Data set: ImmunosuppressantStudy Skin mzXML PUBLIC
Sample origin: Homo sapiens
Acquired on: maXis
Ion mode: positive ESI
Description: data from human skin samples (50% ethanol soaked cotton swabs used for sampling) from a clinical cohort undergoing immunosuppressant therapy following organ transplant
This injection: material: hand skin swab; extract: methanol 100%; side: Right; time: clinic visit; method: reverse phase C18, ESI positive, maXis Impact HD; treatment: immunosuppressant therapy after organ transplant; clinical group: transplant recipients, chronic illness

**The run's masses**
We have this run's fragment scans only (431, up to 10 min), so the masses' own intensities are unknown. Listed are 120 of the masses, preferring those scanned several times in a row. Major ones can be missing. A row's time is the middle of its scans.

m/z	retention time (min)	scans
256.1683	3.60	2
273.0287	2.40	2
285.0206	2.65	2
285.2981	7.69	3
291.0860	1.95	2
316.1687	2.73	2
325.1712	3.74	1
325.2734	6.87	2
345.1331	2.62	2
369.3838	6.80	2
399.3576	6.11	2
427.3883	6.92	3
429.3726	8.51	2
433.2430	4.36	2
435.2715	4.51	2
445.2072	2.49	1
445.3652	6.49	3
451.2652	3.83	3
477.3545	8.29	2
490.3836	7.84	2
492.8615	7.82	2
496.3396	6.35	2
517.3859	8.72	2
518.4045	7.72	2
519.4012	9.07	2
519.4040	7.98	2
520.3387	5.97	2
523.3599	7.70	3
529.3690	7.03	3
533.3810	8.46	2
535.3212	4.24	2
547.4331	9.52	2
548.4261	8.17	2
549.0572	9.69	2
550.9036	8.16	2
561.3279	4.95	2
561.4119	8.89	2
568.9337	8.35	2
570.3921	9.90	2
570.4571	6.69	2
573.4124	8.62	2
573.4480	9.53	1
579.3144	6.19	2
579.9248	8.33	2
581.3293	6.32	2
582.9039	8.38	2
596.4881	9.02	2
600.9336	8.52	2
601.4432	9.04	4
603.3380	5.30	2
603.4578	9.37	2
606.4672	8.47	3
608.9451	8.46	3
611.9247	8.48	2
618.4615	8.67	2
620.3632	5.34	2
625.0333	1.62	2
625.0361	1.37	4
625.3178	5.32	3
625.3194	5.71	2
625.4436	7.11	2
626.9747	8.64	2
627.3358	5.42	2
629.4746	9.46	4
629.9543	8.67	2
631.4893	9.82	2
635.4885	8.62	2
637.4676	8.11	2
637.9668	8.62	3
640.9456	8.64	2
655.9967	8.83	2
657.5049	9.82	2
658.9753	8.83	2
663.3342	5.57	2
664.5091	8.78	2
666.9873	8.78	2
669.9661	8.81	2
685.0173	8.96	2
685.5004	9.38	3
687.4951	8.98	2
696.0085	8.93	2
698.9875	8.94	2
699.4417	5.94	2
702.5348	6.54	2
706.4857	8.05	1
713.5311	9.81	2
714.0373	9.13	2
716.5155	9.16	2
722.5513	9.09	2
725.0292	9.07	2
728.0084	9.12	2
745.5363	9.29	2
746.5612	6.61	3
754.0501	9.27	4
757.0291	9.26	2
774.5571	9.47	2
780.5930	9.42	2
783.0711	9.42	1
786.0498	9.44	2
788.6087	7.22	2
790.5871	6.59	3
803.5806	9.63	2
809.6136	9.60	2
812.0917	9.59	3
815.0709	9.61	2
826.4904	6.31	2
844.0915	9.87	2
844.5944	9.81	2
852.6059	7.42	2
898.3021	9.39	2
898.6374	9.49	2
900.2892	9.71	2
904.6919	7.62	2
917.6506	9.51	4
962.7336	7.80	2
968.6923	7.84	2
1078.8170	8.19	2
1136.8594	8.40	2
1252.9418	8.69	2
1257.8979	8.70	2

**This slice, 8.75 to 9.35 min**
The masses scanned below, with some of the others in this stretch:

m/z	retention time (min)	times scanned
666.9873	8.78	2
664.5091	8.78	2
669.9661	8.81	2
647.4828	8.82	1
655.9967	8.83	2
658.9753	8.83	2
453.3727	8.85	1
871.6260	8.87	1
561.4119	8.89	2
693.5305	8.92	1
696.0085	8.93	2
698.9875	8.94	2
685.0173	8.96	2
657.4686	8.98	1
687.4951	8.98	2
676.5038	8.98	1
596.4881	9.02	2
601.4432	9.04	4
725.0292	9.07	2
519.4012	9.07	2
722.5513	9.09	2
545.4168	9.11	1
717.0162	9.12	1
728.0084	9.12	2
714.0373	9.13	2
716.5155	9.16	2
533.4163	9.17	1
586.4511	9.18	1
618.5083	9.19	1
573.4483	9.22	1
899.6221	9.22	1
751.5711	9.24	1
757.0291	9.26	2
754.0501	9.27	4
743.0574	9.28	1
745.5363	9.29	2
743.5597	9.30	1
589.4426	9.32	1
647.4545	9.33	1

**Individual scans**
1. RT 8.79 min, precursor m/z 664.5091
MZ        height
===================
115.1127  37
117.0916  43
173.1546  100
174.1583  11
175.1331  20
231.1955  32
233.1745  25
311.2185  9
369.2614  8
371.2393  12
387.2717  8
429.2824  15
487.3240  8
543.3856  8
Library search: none. No confident formula. Low-mass fragments fit 173.1546 C10H21O2+, 117.0916 C6H13O2+, 115.1127 C7H15O+.

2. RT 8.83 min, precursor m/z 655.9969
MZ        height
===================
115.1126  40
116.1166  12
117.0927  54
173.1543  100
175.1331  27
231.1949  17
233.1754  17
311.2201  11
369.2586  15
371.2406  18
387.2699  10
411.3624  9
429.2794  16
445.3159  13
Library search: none. No confident formula. Low-mass fragments fit 173.1543 C10H21O2+, 115.1126 C7H15O+.

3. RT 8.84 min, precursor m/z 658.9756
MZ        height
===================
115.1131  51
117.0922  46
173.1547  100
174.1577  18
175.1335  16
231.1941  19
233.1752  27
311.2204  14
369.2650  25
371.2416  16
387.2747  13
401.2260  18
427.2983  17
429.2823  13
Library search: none. No confident formula. Low-mass fragments fit 173.1547 C10H21O2+.

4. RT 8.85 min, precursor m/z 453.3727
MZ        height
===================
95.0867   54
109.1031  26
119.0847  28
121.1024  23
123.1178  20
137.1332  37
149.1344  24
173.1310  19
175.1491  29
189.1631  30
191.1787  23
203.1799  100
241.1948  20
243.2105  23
Composition C31H49O2+; not identified further. Confidence 0.99. Class: Prenol lipids.
Peaks:
- 243.2105 C18H27+
- 241.1948 C18H25+
- 203.1799 C15H23+
- 191.1787 C14H23+
- 189.1631 C14H21+
- 175.1491 C13H19+
- 137.1332 C10H17+
- 123.1178 C9H15+
- 119.0847 C9H11+

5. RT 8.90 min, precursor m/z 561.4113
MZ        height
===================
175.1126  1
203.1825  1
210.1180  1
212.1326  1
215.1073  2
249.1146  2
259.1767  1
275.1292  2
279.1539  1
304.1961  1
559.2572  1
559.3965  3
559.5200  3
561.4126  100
Ion formula probably C32H58NaO6+. Another ion of the same compound would help confirm this.

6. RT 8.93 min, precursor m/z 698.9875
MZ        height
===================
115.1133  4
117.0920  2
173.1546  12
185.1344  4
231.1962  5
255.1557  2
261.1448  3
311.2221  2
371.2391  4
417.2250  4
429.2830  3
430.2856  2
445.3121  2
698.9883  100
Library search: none. No confident formula. Low-mass fragments fit 173.1546 C10H21O2+, 117.0920 C6H13O2+.

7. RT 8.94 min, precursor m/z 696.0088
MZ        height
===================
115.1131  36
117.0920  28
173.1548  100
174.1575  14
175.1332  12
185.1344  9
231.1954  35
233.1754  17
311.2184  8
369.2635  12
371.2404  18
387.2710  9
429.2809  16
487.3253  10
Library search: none. No confident formula. Low-mass fragments fit 173.1548 C10H21O2+, 117.0920 C6H13O2+.

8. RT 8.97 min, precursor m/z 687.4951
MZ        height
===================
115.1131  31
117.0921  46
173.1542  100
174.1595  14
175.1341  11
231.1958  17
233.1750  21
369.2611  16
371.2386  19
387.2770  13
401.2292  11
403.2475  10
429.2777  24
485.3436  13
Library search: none. No confident formula. Low-mass fragments fit 173.1542 C10H21O2+.

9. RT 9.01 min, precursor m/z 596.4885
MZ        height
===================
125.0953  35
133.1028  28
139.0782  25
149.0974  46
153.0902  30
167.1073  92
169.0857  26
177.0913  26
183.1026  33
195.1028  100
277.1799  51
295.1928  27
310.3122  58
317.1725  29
Composition C35H66NO6+; not identified further. A better scan would help confirm this. Confidence 0.96.
Peaks:
- 310.3122 C20H40NO+
- 295.1928 C20H25NO+•
- 277.1799 C17H25O3+
- 195.1028 C11H15O3+
- 183.1026 C10H15O3+
- 177.0913 C11H13O2+
- 169.0857 C9H13O3+
- 167.1073 C10H15O2+
- 153.0902 C9H13O2+
- 125.0953 C8H13O+

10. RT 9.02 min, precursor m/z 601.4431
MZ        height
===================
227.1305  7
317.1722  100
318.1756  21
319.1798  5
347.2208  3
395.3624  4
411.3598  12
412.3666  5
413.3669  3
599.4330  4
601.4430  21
Ion formula probably C37H61O6+. A better scan would help confirm this.

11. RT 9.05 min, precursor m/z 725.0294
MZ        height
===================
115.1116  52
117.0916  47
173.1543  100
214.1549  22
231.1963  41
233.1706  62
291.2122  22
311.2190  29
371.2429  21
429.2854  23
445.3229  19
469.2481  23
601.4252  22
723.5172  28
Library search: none. No confident formula. Low-mass fragments fit 173.1543 C10H21O2+, 117.0916 C6H13O2+.

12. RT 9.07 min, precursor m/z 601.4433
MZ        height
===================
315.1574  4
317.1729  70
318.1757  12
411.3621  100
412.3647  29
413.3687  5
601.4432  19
Ion formula probably C37H61O6+. A better scan would help confirm this. Confidence 0.58.
Peaks:
- 601.4432 C37H61O6+ precursor
- 411.3621 C29H47O+ (loss of C8H14O5)
- 317.1729 C19H25O4+

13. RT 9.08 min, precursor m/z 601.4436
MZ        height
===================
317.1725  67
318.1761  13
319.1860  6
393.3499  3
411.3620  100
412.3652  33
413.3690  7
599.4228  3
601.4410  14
Ion formula probably C37H61O6+. A better scan would help confirm this.

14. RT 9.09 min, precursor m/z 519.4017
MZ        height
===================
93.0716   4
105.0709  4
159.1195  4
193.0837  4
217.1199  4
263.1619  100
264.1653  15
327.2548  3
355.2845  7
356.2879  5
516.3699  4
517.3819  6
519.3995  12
Likely formula C30H56O5 ([M+Na]+, ion C30H56NaO5+). Confidence 0.92. Class: Fatty Acyls.
Peaks:
- 519.3995 C30H56NaO5+ precursor
- 355.2845 C21H39O4+ (loss of C9H17NaO)
- 263.1619 C14H24NaO3+

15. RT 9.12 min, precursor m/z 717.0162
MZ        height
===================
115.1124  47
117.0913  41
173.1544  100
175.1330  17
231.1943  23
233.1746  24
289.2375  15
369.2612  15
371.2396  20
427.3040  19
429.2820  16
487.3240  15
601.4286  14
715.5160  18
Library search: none. No confident formula. Low-mass fragments fit 173.1544 C10H21O2+, 115.1124 C7H15O+.

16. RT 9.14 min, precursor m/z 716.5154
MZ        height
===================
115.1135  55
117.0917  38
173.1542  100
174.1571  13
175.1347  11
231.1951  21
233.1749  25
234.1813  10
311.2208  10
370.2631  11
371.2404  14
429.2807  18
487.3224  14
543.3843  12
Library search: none. No confident formula. Low-mass fragments fit 173.1542 C10H21O2+, 117.0917 C6H13O2+.

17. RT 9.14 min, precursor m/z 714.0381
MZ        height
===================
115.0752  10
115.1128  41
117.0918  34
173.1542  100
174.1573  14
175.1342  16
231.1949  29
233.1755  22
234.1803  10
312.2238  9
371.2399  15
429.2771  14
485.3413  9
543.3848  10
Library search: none. No confident formula. Low-mass fragments fit 173.1542 C10H21O2+, 117.0918 C6H13O2+, 115.1128 C7H15O+.

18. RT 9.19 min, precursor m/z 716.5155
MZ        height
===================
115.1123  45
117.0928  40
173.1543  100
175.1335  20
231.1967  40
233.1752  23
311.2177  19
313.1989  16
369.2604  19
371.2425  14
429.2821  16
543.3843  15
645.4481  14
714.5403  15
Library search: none. No confident formula. Low-mass fragments fit 173.1543 C10H21O2+, 115.1123 C7H15O+.

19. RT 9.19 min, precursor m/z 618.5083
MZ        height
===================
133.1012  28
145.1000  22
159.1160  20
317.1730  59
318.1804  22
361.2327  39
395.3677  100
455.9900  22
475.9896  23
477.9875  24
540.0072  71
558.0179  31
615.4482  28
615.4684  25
Ion formula probably C38H68NO5+.

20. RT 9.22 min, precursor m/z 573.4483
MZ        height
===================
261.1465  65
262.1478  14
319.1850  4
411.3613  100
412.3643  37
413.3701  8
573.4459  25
Ion formula probably C36H61O5+. A better scan would help confirm this.

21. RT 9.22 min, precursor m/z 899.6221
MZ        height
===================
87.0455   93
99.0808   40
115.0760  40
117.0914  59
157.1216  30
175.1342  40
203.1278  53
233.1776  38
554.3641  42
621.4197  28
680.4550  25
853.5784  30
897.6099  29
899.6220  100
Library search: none. No confident formula. Mass differences fit C2H6O to 853.5784. Low-mass fragments fit 117.0914 C6H13O2+, 115.0760 C6H11O2+, 99.0808 C6H11O+.

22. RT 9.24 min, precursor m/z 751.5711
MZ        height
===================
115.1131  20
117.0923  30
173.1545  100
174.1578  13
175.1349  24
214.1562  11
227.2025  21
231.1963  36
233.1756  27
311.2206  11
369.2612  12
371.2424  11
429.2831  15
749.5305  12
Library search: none. No confident formula. Low-mass fragments fit 173.1545 C10H21O2+.

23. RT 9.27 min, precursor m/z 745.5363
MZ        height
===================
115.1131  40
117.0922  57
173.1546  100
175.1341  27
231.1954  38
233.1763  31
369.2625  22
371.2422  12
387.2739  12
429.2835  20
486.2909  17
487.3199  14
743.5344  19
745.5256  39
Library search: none. No confident formula. Low-mass fragments fit 173.1546 C10H21O2+.

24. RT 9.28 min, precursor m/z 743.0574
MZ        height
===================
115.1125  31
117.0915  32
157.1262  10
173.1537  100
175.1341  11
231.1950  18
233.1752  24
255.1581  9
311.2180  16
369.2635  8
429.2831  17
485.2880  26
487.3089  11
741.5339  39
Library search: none. No confident formula. Low-mass fragments fit 117.0915 C6H13O2+, 115.1125 C7H15O+.

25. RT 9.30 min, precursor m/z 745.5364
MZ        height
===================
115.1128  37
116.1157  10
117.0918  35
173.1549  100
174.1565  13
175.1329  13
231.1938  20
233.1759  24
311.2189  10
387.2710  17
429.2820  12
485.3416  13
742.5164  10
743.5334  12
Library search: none. No confident formula. Low-mass fragments fit 117.0918 C6H13O2+, 115.1128 C7H15O+.

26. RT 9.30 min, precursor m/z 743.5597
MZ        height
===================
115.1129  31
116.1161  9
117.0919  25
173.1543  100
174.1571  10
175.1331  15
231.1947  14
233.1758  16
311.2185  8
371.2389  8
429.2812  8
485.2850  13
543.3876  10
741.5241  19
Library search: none. No confident formula. Low-mass fragments fit 173.1543 C10H21O2+, 117.0919 C6H13O2+.

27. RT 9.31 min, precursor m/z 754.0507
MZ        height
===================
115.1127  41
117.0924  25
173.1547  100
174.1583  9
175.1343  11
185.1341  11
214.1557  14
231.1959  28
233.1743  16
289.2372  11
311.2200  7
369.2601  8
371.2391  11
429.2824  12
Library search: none. No confident formula. Low-mass fragments fit 173.1547 C10H21O2+, 115.1127 C7H15O+.

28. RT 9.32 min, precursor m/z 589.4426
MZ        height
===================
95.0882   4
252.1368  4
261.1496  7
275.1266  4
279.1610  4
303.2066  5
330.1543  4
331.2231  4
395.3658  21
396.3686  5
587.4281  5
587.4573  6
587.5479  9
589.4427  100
Ion formula probably C36H61O6+. A better scan would help confirm this.

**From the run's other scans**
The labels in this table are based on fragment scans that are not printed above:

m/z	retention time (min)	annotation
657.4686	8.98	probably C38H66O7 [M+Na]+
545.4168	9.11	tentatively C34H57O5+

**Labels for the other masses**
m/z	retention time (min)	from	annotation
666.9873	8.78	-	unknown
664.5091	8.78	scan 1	unknown
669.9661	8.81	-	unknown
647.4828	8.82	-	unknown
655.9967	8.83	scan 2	unknown
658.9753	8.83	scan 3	unknown
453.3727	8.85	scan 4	C31H49O2+
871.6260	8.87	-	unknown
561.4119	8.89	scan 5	tentatively C32H58NaO6+
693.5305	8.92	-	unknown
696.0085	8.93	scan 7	unknown
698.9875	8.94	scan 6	unknown
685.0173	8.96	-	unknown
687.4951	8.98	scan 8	unknown
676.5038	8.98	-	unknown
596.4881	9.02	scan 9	probably C35H66NO6+
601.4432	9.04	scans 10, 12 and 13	tentatively C37H61O6+
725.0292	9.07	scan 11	unknown
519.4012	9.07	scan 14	probably C30H56O5 [M+Na]+
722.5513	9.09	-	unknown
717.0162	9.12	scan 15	unknown
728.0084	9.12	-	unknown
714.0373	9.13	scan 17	unknown
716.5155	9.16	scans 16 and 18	unknown
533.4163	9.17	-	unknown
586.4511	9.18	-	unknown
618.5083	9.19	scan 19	tentatively C38H68NO5+
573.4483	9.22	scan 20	tentatively C36H61O5+
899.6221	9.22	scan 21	unknown
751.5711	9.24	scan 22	unknown
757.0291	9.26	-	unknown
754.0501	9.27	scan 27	unknown
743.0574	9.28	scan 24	unknown
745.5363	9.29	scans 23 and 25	unknown
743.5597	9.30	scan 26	unknown
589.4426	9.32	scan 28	tentatively C36H61O6+
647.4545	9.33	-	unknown